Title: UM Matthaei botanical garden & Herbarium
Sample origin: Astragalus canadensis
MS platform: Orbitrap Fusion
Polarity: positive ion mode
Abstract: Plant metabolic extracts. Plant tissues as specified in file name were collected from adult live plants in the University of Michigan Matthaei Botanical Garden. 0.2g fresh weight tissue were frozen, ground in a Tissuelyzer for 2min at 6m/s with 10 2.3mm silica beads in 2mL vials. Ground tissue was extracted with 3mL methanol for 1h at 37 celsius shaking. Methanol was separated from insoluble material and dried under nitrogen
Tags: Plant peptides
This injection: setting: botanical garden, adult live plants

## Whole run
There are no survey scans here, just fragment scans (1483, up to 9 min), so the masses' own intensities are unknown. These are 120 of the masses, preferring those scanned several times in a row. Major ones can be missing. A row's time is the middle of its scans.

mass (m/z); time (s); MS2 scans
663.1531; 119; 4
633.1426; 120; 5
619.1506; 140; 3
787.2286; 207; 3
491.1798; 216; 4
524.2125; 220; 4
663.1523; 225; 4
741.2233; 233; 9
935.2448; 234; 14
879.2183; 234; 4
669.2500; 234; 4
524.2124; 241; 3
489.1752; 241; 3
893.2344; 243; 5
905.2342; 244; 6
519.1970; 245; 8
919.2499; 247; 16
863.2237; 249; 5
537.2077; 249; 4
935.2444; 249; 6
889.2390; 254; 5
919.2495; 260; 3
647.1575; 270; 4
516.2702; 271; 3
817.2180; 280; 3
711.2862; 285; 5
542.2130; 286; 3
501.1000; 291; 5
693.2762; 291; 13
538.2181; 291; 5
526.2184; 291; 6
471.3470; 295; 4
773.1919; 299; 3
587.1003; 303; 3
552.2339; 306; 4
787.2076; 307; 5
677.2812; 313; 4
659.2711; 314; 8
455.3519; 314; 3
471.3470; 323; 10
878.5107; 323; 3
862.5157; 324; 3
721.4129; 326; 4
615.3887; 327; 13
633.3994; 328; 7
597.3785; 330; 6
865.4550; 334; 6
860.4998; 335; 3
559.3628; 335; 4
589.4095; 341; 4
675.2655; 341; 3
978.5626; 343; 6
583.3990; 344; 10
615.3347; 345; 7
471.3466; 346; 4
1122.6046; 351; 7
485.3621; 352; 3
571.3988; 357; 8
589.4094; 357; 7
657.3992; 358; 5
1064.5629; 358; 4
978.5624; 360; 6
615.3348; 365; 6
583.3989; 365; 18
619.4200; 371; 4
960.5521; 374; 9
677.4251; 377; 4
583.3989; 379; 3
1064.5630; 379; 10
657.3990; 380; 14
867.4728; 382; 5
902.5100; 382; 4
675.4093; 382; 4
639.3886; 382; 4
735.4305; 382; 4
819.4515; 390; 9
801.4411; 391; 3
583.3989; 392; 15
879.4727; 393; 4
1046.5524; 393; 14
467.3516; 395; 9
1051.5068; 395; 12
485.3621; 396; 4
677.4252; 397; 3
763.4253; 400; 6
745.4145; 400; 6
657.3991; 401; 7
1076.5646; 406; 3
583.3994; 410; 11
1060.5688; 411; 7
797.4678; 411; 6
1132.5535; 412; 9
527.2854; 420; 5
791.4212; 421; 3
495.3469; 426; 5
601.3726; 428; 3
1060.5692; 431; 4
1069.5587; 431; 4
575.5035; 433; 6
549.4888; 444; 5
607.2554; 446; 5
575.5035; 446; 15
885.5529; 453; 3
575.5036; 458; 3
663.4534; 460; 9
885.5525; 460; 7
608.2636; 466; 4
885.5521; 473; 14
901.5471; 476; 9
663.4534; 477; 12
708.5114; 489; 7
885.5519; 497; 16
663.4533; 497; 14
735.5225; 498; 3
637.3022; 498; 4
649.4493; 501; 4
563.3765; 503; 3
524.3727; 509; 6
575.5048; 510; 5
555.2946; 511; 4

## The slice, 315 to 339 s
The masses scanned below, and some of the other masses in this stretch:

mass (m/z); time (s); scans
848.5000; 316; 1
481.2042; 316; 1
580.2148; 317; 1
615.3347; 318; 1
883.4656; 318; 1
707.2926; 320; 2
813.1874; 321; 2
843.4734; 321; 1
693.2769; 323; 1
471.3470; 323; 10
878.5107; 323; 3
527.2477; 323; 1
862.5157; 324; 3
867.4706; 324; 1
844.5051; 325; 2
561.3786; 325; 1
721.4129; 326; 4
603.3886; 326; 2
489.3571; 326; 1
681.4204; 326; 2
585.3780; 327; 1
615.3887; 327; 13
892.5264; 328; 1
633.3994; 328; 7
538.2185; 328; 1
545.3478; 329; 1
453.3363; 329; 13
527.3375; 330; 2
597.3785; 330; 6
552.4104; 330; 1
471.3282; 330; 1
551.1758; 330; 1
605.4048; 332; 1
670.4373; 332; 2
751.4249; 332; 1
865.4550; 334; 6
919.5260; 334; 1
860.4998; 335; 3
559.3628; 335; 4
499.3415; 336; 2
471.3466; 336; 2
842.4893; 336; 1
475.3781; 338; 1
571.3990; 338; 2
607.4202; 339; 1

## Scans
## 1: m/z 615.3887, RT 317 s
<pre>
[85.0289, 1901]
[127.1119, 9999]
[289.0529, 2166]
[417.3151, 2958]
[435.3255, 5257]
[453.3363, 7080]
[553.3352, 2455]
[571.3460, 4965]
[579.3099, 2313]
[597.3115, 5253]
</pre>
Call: Ion formula C36H55O8+; adduct and structure open. Confidence 1.00.
Fragment ions: 85.0289 C4H5O2+; 127.1119 C8H15O+; 417.3151 C30H41O+ loss of C6H14O7; 435.3255 C30H43O2+ loss of C6H12O6; 453.3363 C30H45O3+ loss of C6H10O5

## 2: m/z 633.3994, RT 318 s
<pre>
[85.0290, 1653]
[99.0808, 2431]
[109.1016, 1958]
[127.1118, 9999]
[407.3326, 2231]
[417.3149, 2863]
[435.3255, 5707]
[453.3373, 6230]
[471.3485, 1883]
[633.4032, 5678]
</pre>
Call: Ion formula C36H57O9+; adduct and structure open. Confidence 1.00.
Fragment ions: 85.0290 C4H5O2+; 99.0808 C6H11O+; 109.1016 C8H13+; 127.1118 C8H15O+; 407.3326 C29H43O+; 435.3255 C30H43O2+ loss of C6H14O7; 453.3373 C30H45O3+ loss of C6H12O6; 471.3485 C30H47O4+ loss of C6H10O5; 633.4032 precursor

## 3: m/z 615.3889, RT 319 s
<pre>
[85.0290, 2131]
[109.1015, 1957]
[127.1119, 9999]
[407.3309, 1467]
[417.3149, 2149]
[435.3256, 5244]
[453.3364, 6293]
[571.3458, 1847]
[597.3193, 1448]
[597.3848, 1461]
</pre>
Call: Ion formula C36H55O8+; adduct and structure open. Confidence 1.00.
Fragment ions: 85.0290 C4H5O2+; 109.1015 C8H13+; 127.1119 C8H15O+; 407.3309 C29H43O+; 417.3149 C30H41O+ loss of C6H14O7; 435.3256 C30H43O2+ loss of C6H12O6; 453.3364 C30H45O3+ loss of C6H10O5

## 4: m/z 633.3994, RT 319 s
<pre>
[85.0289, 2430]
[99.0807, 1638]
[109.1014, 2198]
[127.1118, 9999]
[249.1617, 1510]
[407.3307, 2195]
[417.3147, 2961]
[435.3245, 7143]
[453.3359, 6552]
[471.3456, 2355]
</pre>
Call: Ion formula C36H57O9+; adduct and structure open. Confidence 1.00.
Fragment ions: 85.0289 C4H5O2+; 99.0807 C6H11O+; 109.1014 C8H13+; 127.1118 C8H15O+; 407.3307 C29H43O+; 453.3359 C30H45O3+ loss of C6H12O6

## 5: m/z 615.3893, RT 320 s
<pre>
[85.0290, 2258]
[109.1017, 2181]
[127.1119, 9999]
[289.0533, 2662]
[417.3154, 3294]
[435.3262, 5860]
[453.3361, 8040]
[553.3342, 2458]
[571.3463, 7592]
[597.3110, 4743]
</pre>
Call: Ion formula C36H55O8+; adduct and structure open. Confidence 1.00.
Fragment ions: 85.0290 C4H5O2+; 109.1017 C8H13+; 127.1119 C8H15O+; 417.3154 C30H41O+ loss of C6H14O7; 435.3262 C30H43O2+ loss of C6H12O6; 453.3361 C30H45O3+ loss of C6H10O5

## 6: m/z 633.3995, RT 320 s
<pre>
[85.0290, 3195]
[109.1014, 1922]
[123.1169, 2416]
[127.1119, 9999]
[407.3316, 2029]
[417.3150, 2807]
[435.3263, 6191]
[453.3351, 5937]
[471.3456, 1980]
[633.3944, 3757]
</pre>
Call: Ion formula C36H57O9+; adduct and structure open. Confidence 1.00.
Fragment ions: 85.0290 C4H5O2+; 109.1014 C8H13+; 127.1119 C8H15O+; 407.3316 C29H43O+; 435.3263 C30H43O2+ loss of C6H14O7; 633.3944 precursor

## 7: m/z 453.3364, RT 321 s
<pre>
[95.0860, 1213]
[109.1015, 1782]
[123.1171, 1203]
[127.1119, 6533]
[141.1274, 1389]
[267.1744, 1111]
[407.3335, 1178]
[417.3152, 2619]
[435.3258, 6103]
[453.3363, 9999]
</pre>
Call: Ion formula C30H45O3+; adduct and structure open. Confidence 1.00. Likely class: Steroids and steroid derivatives. May be an in-source fragment.
Fragment ions: 95.0860 C7H11+; 109.1015 C8H13+; 127.1119 C8H15O+; 141.1274 C9H17O+; 267.1744 C19H23O+ loss of C11H22O2; 407.3335 C29H43O+ loss of CH2O2; 417.3152 C30H41O+ loss of 2 H2O; 435.3258 C30H43O2+ loss of H2O; 453.3363 precursor

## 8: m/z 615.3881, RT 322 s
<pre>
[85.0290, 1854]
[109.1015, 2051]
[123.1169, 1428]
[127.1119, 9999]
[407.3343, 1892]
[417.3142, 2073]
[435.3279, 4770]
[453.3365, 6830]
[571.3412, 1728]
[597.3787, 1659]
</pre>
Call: Ion formula C36H55O8+; adduct and structure open. Confidence 1.00.
Fragment ions: 85.0290 C4H5O2+; 109.1015 C8H13+; 127.1119 C8H15O+; 417.3142 C30H41O+ loss of C6H14O7; 435.3279 C30H43O2+ loss of C6H12O6; 453.3365 C30H45O3+ loss of C6H10O5; 597.3787 C36H53O7+ loss of H2O

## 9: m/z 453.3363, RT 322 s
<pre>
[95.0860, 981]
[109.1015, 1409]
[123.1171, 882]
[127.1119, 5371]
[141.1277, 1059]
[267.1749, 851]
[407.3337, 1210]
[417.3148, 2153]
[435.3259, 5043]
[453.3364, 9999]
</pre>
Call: Ion formula C30H45O3+; adduct and structure open. Confidence 1.00. Likely class: Steroids and steroid derivatives. May be an in-source fragment.
Fragment ions: 95.0860 C7H11+; 109.1015 C8H13+; 127.1119 C8H15O+; 141.1277 C9H17O+; 267.1749 C19H23O+ loss of C11H22O2; 407.3337 C29H43O+ loss of CH2O2; 417.3148 C30H41O+ loss of 2 H2O; 435.3259 C30H43O2+ loss of H2O; 453.3364 precursor

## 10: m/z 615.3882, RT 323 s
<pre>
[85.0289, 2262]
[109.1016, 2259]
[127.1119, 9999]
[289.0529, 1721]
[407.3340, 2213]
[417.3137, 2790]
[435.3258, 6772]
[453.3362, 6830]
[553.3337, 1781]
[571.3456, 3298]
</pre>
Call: Ion formula C36H55O8+; adduct and structure open. Confidence 1.00.
Fragment ions: 85.0289 C4H5O2+; 109.1016 C8H13+; 127.1119 C8H15O+; 407.3340 C29H43O+; 435.3258 C30H43O2+ loss of C6H12O6; 453.3362 C30H45O3+ loss of C6H10O5

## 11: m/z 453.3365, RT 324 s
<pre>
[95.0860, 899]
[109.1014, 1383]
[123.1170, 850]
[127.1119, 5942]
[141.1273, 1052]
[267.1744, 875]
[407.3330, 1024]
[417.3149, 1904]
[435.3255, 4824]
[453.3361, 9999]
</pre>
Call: Ion formula C30H45O3+; adduct and structure open. May be an in-source fragment. Confidence 1.00.
Fragment ions: 95.0860 C7H11+; 109.1014 C8H13+; 127.1119 C8H15O+; 141.1273 C9H17O+; 267.1744 C19H23O+ loss of C11H22O2; 407.3330 C29H43O+ loss of CH2O2; 417.3149 C30H41O+ loss of 2 H2O; 435.3255 C30H43O2+ loss of H2O; 453.3361 precursor

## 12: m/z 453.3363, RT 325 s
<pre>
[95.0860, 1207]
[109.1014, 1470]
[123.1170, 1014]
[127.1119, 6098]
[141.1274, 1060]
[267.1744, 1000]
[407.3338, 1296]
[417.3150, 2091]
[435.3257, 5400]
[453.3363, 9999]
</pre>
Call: Ion formula C30H45O3+; adduct and structure open. Confidence 1.00. Likely class: Steroids and steroid derivatives. May be an in-source fragment.
Fragment ions: 95.0860 C7H11+; 109.1014 C8H13+; 127.1119 C8H15O+; 141.1274 C9H17O+; 267.1744 C19H23O+ loss of C11H22O2; 407.3338 C29H43O+ loss of CH2O2; 417.3150 C30H41O+ loss of 2 H2O; 435.3257 C30H43O2+ loss of H2O; 453.3363 precursor

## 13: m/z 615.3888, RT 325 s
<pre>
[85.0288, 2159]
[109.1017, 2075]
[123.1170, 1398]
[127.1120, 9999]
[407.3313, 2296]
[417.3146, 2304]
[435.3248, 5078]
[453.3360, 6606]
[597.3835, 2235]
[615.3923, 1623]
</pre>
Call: Ion formula C36H55O8+; adduct and structure open. Confidence 1.00.
Fragment ions: 85.0288 C4H5O2+; 109.1017 C8H13+; 127.1120 C8H15O+; 407.3313 C29H43O+; 417.3146 C30H41O+ loss of C6H14O7; 435.3248 C30H43O2+ loss of C6H12O6; 453.3360 C30H45O3+ loss of C6H10O5; 615.3923 precursor

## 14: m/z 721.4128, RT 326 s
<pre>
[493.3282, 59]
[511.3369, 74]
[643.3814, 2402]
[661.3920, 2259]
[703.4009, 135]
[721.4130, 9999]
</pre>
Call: Best ion formula, uncertain: C37H62NaO12+. A better scan would help confirm this. Confidence 0.72.
Fragment ions: 643.3814 C35H56NaO9+ loss of C2H6O3; 661.3920 C35H58NaO10+ loss of C2H4O2; 721.4130 precursor

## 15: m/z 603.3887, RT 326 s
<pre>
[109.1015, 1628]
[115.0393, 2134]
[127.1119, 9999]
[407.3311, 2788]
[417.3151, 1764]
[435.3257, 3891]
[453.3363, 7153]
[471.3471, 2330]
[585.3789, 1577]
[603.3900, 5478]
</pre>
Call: Ion formula C35H55O8+; adduct and structure open. Confidence 0.99.
Fragment ions: 109.1015 C8H13+; 115.0393 C5H7O3+; 127.1119 C8H15O+; 407.3311 C29H43O+ loss of C6H12O7; 435.3257 C30H43O2+ loss of C5H12O6; 453.3363 C30H45O3+ loss of C5H10O5; 471.3471 C30H47O4+ loss of C5H8O4; 585.3789 C35H53O7+ loss of H2O; 603.3900 precursor

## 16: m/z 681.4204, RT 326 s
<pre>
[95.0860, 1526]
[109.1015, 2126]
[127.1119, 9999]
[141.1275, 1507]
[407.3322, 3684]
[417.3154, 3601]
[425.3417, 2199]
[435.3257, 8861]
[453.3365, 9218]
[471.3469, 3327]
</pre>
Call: C37H61O11+; most likely C37H60O11 as [M+H]+. No structure assigned. Confidence 0.74. Likely class: Steroids and steroid derivatives.
Fragment ions: 95.0860 C7H11+; 109.1015 C8H13+; 127.1119 C8H15O+; 141.1275 C9H17O+; 407.3322 C29H43O+; 425.3417 C29H45O2+; 453.3365 C30H45O3+; 471.3469 C30H47O4+

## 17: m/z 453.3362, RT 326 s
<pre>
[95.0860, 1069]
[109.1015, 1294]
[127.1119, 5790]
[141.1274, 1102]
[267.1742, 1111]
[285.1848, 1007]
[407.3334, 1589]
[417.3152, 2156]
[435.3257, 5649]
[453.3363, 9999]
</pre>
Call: Ion formula C30H45O3+; adduct and structure open. Confidence 1.00. Likely class: Steroids and steroid derivatives. May be an in-source fragment.
Fragment ions: 95.0860 C7H11+; 109.1015 C8H13+; 127.1119 C8H15O+; 141.1274 C9H17O+; 267.1742 C19H23O+ loss of C11H22O2; 285.1848 C19H25O2+ loss of C11H20O; 407.3334 C29H43O+ loss of CH2O2; 417.3152 C30H41O+ loss of 2 H2O; 435.3257 C30H43O2+ loss of H2O; 453.3363 precursor

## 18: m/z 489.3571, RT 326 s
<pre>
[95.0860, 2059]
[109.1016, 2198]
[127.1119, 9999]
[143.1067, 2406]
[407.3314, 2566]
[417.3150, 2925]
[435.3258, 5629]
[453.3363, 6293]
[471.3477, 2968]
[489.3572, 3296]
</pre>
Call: Ion formula C30H49O5+; adduct and structure open. Confidence 1.00.
Fragment ions: 95.0860 C7H11+; 109.1016 C8H13+; 127.1119 C8H15O+; 143.1067 C8H15O2+; 407.3314 C29H43O+; 417.3150 C30H41O+; 435.3258 C30H43O2+ loss of 3 H2O; 453.3363 C30H45O3+ loss of 2 H2O; 471.3477 C30H47O4+ loss of H2O; 489.3572 precursor

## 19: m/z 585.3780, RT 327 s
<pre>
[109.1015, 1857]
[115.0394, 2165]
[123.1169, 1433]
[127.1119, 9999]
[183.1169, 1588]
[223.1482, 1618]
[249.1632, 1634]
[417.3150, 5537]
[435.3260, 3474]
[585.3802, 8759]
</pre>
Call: Best ion formula, uncertain: C35H53O7+. Confidence 0.89.
Fragment ions: 109.1015 C8H13+; 115.0394 C5H7O3+; 127.1119 C8H15O+; 183.1169 C14H15+; 223.1482 C17H19+; 249.1632 C19H21+; 417.3150 C30H41O+ loss of C5H12O6; 435.3260 C30H43O2+ loss of C5H10O5; 585.3802 precursor

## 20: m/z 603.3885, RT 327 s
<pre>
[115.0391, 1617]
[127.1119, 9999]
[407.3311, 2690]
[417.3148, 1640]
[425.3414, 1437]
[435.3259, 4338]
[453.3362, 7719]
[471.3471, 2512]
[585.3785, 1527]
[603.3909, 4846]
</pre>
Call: Ion formula C35H55O8+; adduct and structure open. Confidence 0.99.
Fragment ions: 115.0391 C5H7O3+; 127.1119 C8H15O+; 407.3311 C29H43O+ loss of C6H12O7; 425.3414 C29H45O2+ loss of C6H10O6; 435.3259 C30H43O2+ loss of C5H12O6; 453.3362 C30H45O3+ loss of C5H10O5; 471.3471 C30H47O4+ loss of C5H8O4; 585.3785 C35H53O7+ loss of H2O; 603.3909 precursor

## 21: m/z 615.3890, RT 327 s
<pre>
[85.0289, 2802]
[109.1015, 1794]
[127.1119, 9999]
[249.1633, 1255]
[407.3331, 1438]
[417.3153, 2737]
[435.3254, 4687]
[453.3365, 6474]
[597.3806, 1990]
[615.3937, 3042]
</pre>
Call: Ion formula C36H55O8+; adduct and structure open. Confidence 1.00.
Fragment ions: 85.0289 C4H5O2+; 109.1015 C8H13+; 127.1119 C8H15O+; 249.1633 C19H21+; 407.3331 C29H43O+; 417.3153 C30H41O+ loss of C6H14O7; 435.3254 C30H43O2+ loss of C6H12O6; 453.3365 C30H45O3+ loss of C6H10O5; 597.3806 C36H53O7+ loss of H2O; 615.3937 precursor

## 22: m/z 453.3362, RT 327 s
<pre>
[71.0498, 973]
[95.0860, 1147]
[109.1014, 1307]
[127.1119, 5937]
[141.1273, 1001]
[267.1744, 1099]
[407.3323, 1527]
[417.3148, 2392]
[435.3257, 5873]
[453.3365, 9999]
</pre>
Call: Ion formula C30H45O3+; adduct and structure open. May be an in-source fragment. Confidence 1.00.
Fragment ions: 71.0498 C4H7O+; 95.0860 C7H11+; 109.1014 C8H13+; 127.1119 C8H15O+; 141.1273 C9H17O+; 267.1744 C19H23O+ loss of C11H22O2; 407.3323 C29H43O+ loss of CH2O2; 417.3148 C30H41O+ loss of 2 H2O; 435.3257 C30H43O2+ loss of H2O; 453.3365 precursor

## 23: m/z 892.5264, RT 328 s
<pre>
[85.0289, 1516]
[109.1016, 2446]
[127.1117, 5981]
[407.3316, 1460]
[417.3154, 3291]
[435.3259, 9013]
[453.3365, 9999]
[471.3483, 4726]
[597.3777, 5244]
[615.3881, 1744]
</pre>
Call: Low-mass fragments fit 109.1016 C8H13+, 85.0289 C4H5O2+.

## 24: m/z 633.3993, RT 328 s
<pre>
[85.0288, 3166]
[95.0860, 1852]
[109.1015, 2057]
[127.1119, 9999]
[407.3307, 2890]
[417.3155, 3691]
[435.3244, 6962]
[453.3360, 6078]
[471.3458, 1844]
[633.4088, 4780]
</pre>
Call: Ion formula C36H57O9+; adduct and structure open. Confidence 1.00.
Fragment ions: 85.0288 C4H5O2+; 95.0860 C7H11+; 109.1015 C8H13+; 127.1119 C8H15O+; 407.3307 C29H43O+; 453.3360 C30H45O3+ loss of C6H12O6; 471.3458 C30H47O4+ loss of C6H10O5; 633.4088 precursor

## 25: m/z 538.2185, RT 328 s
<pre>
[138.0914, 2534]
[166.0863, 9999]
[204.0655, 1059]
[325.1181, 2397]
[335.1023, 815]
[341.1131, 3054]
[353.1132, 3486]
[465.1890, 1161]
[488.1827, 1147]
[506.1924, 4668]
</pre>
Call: C28H32N3O8+; most likely C28H31N3O8 as [M+H]+. No structure assigned. Confidence 0.82.
Fragment ions: 138.0914 C8H12NO+; 166.0863 C9H12NO2+; 204.0655 C11H10NO3+; 325.1181 C18H17N2O4+; 335.1023 C19H15N2O4+; 341.1131 C18H17N2O5+ loss of C10H15NO3; 353.1132 C19H17N2O5+ loss of C9H15NO3; 465.1890 C25H27N3O6+•; 488.1827 C27H26N3O6+; 506.1924 C27H28N3O7+ loss of CH4O

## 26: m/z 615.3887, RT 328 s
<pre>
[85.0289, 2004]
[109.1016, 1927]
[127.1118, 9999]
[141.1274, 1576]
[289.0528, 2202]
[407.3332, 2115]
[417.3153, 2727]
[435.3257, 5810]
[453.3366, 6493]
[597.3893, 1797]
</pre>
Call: Ion formula C36H55O8+; adduct and structure open. Confidence 1.00.
Fragment ions: 85.0289 C4H5O2+; 109.1016 C8H13+; 127.1118 C8H15O+; 141.1274 C9H17O+; 407.3332 C29H43O+; 417.3153 C30H41O+ loss of C6H14O7; 435.3257 C30H43O2+ loss of C6H12O6; 453.3366 C30H45O3+ loss of C6H10O5

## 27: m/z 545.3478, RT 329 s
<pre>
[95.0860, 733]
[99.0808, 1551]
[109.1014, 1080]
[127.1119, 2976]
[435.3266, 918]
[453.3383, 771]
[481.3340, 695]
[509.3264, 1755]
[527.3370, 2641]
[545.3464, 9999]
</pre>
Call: Ion formula C32H49O7+; adduct and structure open. Confidence 0.94.
Fragment ions: 95.0860 C7H11+; 99.0808 C6H11O+; 109.1014 C8H13+; 127.1119 C8H15O+; 435.3266 C30H43O2+ loss of C2H6O5; 453.3383 C30H45O3+ loss of C2H4O4; 481.3340 C31H45O4+ loss of CH2O2 + H2O; 509.3264 C32H45O5+ loss of 2 H2O; 527.3370 C32H47O6+ loss of H2O; 545.3464 precursor

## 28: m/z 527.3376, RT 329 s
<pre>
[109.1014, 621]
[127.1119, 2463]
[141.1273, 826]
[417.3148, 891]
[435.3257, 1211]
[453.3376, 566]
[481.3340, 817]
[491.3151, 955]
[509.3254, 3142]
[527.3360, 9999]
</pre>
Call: Ion formula C32H47O6+; adduct and structure open. Confidence 0.98.
Fragment ions: 109.1014 C8H13+; 127.1119 C8H15O+; 141.1273 C9H17O+; 417.3148 C30H41O+ loss of C2H6O5; 435.3257 C30H43O2+ loss of C2H4O4; 453.3376 C30H45O3+ loss of C2H2O3; 481.3340 C31H45O4+ loss of CH2O2; 491.3151 C32H43O4+ loss of 2 H2O; 509.3254 C32H45O5+ loss of H2O; 527.3360 precursor

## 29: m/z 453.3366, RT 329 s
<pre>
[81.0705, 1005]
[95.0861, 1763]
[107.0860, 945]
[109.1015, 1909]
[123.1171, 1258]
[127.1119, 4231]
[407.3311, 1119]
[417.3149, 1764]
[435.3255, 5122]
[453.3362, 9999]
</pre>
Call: Ion formula C30H45O3+; adduct and structure open. Confidence 1.00. Likely class: Steroids and steroid derivatives.
Fragment ions: 81.0705 C6H9+; 95.0861 C7H11+; 107.0860 C8H11+; 109.1015 C8H13+; 127.1119 C8H15O+; 407.3311 C29H43O+ loss of CH2O2; 417.3149 C30H41O+ loss of 2 H2O; 435.3255 C30H43O2+ loss of H2O; 453.3362 precursor

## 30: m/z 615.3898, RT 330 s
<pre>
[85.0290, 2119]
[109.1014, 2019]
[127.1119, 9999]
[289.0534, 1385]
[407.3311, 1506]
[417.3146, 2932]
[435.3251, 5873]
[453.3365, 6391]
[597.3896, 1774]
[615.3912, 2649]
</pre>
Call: Ion formula C36H55O8+; adduct and structure open. Confidence 1.00.
Fragment ions: 85.0290 C4H5O2+; 109.1014 C8H13+; 127.1119 C8H15O+; 407.3311 C29H43O+; 417.3146 C30H41O+ loss of C6H14O7; 435.3251 C30H43O2+ loss of C6H12O6; 453.3365 C30H45O3+ loss of C6H10O5; 615.3912 precursor

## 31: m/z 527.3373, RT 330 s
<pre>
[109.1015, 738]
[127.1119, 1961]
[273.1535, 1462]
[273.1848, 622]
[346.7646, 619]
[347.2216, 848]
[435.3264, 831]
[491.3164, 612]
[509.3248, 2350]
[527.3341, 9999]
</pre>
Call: Neutral losses: 2 H2O to 491.3164. Low-mass fragments fit 109.1015 C8H13+.

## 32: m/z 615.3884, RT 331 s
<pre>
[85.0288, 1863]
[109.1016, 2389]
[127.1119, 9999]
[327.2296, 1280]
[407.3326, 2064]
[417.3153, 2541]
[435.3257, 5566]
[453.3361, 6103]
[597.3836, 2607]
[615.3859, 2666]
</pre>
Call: Ion formula C36H55O8+; adduct and structure open. Confidence 1.00.
Fragment ions: 85.0288 C4H5O2+; 109.1016 C8H13+; 127.1119 C8H15O+; 407.3326 C29H43O+; 417.3153 C30H41O+ loss of C6H14O7; 435.3257 C30H43O2+ loss of C6H12O6; 453.3361 C30H45O3+ loss of C6H10O5; 615.3859 precursor

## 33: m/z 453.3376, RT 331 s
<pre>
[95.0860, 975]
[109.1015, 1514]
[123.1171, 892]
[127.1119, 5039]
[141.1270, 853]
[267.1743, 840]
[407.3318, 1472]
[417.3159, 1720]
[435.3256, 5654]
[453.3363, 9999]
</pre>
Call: Ion formula C30H45O3+; adduct and structure open. Confidence 1.00. Likely class: Steroids and steroid derivatives.
Fragment ions: 95.0860 C7H11+; 109.1015 C8H13+; 127.1119 C8H15O+; 141.1270 C9H17O+; 267.1743 C19H23O+ loss of C11H22O2; 407.3318 C29H43O+ loss of CH2O2; 417.3159 C30H41O+ loss of 2 H2O; 435.3256 C30H43O2+ loss of H2O; 453.3363 precursor

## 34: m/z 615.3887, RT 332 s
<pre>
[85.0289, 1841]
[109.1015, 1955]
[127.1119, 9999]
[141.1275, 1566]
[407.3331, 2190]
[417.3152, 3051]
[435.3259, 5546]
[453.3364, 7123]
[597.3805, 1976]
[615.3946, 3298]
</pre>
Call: Ion formula C36H55O8+; adduct and structure open. Confidence 1.00.
Fragment ions: 85.0289 C4H5O2+; 109.1015 C8H13+; 127.1119 C8H15O+; 141.1275 C9H17O+; 407.3331 C29H43O+; 417.3152 C30H41O+ loss of C6H14O7; 435.3259 C30H43O2+ loss of C6H12O6; 453.3364 C30H45O3+ loss of C6H10O5; 597.3805 C36H53O7+ loss of H2O; 615.3946 precursor

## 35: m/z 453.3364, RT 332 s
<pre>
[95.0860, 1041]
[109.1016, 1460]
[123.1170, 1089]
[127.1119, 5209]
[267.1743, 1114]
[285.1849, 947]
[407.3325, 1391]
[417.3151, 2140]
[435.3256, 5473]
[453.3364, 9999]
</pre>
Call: Ion formula C30H45O3+; adduct and structure open. Confidence 1.00. Likely class: Steroids and steroid derivatives.
Fragment ions: 95.0860 C7H11+; 109.1016 C8H13+; 127.1119 C8H15O+; 267.1743 C19H23O+ loss of C11H22O2; 285.1849 C19H25O2+ loss of C11H20O; 407.3325 C29H43O+ loss of CH2O2; 417.3151 C30H41O+ loss of 2 H2O; 435.3256 C30H43O2+ loss of H2O; 453.3364 precursor

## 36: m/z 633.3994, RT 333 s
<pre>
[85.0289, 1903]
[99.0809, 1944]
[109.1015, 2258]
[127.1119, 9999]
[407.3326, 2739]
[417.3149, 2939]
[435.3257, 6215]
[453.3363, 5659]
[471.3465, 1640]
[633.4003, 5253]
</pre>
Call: Ion formula C36H57O9+; adduct and structure open. Confidence 1.00.
Fragment ions: 85.0289 C4H5O2+; 99.0809 C6H11O+; 109.1015 C8H13+; 127.1119 C8H15O+; 407.3326 C29H43O+; 435.3257 C30H43O2+ loss of C6H14O7; 453.3363 C30H45O3+ loss of C6H12O6; 471.3465 C30H47O4+ loss of C6H10O5; 633.4003 precursor

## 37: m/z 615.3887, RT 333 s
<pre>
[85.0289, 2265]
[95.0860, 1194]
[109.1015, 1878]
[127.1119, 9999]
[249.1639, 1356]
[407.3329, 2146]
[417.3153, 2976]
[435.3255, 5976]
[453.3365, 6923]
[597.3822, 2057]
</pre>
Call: Ion formula C36H55O8+; adduct and structure open. Confidence 1.00.
Fragment ions: 85.0289 C4H5O2+; 95.0860 C7H11+; 109.1015 C8H13+; 127.1119 C8H15O+; 249.1639 C19H21+; 407.3329 C29H43O+; 417.3153 C30H41O+ loss of C6H14O7; 435.3255 C30H43O2+ loss of C6H12O6; 453.3365 C30H45O3+ loss of C6H10O5; 597.3822 C36H53O7+ loss of H2O

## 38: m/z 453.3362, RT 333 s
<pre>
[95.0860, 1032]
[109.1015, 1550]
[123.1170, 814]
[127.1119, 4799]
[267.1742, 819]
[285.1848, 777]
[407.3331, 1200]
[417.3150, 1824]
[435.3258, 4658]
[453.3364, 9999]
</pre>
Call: Ion formula C30H45O3+; adduct and structure open. Confidence 1.00. Likely class: Steroids and steroid derivatives.
Fragment ions: 95.0860 C7H11+; 109.1015 C8H13+; 127.1119 C8H15O+; 267.1742 C19H23O+ loss of C11H22O2; 285.1848 C19H25O2+ loss of C11H20O; 407.3331 C29H43O+ loss of CH2O2; 417.3150 C30H41O+ loss of 2 H2O; 435.3258 C30H43O2+ loss of H2O; 453.3364 precursor

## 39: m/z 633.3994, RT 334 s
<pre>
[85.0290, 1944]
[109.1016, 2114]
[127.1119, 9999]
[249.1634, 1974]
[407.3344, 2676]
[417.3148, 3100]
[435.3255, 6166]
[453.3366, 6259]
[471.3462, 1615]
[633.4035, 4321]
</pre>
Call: Ion formula C36H57O9+; adduct and structure open. Confidence 1.00.
Fragment ions: 85.0290 C4H5O2+; 109.1016 C8H13+; 127.1119 C8H15O+; 249.1634 C19H21+; 435.3255 C30H43O2+ loss of C6H14O7; 453.3366 C30H45O3+ loss of C6H12O6; 471.3462 C30H47O4+ loss of C6H10O5; 633.4035 precursor

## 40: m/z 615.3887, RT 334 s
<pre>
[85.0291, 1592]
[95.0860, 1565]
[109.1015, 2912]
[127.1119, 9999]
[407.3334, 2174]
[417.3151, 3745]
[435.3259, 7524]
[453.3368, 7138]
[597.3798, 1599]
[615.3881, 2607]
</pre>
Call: Ion formula C36H55O8+; adduct and structure open. Confidence 1.00.
Fragment ions: 85.0291 C4H5O2+; 95.0860 C7H11+; 109.1015 C8H13+; 127.1119 C8H15O+; 407.3334 C29H43O+; 417.3151 C30H41O+ loss of C6H14O7; 435.3259 C30H43O2+ loss of C6H12O6; 453.3368 C30H45O3+ loss of C6H10O5; 597.3798 C36H53O7+ loss of H2O; 615.3881 precursor

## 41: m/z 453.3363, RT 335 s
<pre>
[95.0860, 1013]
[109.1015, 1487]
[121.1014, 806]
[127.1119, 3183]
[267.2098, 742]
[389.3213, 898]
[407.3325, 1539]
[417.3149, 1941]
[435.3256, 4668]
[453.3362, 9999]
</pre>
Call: Ion formula C30H45O3+; adduct and structure open. Confidence 1.00. Likely class: Steroids and steroid derivatives.
Fragment ions: 95.0860 C7H11+; 109.1015 C8H13+; 121.1014 C9H13+; 127.1119 C8H15O+; 389.3213 C29H41+ loss of CH2O2 + H2O; 407.3325 C29H43O+ loss of CH2O2; 417.3149 C30H41O+ loss of 2 H2O; 435.3256 C30H43O2+ loss of H2O; 453.3362 precursor

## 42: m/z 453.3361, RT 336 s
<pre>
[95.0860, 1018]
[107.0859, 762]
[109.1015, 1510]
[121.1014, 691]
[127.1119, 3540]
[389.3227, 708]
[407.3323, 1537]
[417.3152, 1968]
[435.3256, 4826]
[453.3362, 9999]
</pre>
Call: Ion formula C30H45O3+; adduct and structure open. Confidence 1.00. Likely class: Steroids and steroid derivatives.
Fragment ions: 95.0860 C7H11+; 107.0859 C8H11+; 109.1015 C8H13+; 121.1014 C9H13+; 127.1119 C8H15O+; 389.3227 C29H41+ loss of CH2O2 + H2O; 407.3323 C29H43O+ loss of CH2O2; 417.3152 C30H41O+ loss of 2 H2O; 435.3256 C30H43O2+ loss of H2O; 453.3362 precursor

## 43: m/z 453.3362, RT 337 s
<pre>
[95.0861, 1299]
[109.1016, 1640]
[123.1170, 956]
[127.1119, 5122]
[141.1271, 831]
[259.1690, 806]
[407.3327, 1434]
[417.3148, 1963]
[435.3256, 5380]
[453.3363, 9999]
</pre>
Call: Ion formula C30H45O3+; adduct and structure open. Confidence 1.00. Likely class: Steroids and steroid derivatives.
Fragment ions: 95.0861 C7H11+; 109.1016 C8H13+; 127.1119 C8H15O+; 141.1271 C9H17O+; 259.1690 C17H23O2+ loss of C13H22O; 407.3327 C29H43O+ loss of CH2O2; 417.3148 C30H41O+ loss of 2 H2O; 435.3256 C30H43O2+ loss of H2O; 453.3363 precursor

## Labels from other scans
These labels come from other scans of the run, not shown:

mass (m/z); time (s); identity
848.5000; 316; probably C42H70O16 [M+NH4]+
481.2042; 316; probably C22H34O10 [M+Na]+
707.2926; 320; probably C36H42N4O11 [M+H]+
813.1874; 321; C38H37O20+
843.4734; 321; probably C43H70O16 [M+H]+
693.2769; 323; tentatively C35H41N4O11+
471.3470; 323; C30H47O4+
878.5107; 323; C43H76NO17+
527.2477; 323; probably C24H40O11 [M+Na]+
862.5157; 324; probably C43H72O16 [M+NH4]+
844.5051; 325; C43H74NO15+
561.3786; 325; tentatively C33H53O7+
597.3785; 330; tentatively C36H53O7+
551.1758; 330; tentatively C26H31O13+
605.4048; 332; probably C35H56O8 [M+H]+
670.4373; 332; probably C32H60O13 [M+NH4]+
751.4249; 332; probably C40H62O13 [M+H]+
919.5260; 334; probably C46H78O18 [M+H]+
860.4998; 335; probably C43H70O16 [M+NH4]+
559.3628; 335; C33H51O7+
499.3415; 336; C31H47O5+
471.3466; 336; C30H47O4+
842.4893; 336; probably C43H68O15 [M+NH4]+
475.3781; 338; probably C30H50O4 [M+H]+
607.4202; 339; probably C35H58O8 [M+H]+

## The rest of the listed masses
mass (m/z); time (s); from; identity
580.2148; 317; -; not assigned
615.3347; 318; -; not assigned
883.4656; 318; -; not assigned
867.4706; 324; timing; probably [M+Na]+ of the molecule that gives 862.5157 (C43H72O16)
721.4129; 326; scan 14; tentatively C37H62NaO12+
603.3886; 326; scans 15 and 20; C35H55O8+
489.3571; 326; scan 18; C30H49O5+
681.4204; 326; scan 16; probably C37H60O11 [M+H]+
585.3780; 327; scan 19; tentatively C35H53O7+
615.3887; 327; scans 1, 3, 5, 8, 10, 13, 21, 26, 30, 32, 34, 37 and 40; C36H55O8+
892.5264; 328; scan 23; not assigned
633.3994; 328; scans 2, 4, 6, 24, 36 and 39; C36H57O9+
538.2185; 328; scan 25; probably C28H31N3O8 [M+H]+
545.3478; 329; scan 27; C32H49O7+
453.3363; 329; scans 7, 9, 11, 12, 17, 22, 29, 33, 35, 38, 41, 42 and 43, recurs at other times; C30H45O3+ (perhaps background, or a peak's tail)
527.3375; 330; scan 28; C32H47O6+
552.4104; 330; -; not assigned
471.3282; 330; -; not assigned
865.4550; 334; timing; probably [M+Na]+ of the molecule that gives 860.4998 (C43H70O16)
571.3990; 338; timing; probably [M+H-2H2O]+ of the molecule that gives 607.4202 (C35H58O8)

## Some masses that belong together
- At 324 s, 2 masses probably come from one molecule, C43H72O16: 862.5157 [M+NH4]+ and 867.4706 [M+Na]+.
- At 335 s, 2 masses probably come from one molecule, C43H70O16: 860.4998 [M+NH4]+ and 865.4550 [M+Na]+.
- At 339 s, 2 masses probably come from one molecule, C35H58O8: 607.4202 [M+H]+ and 571.3990 [M+H-2H2O]+.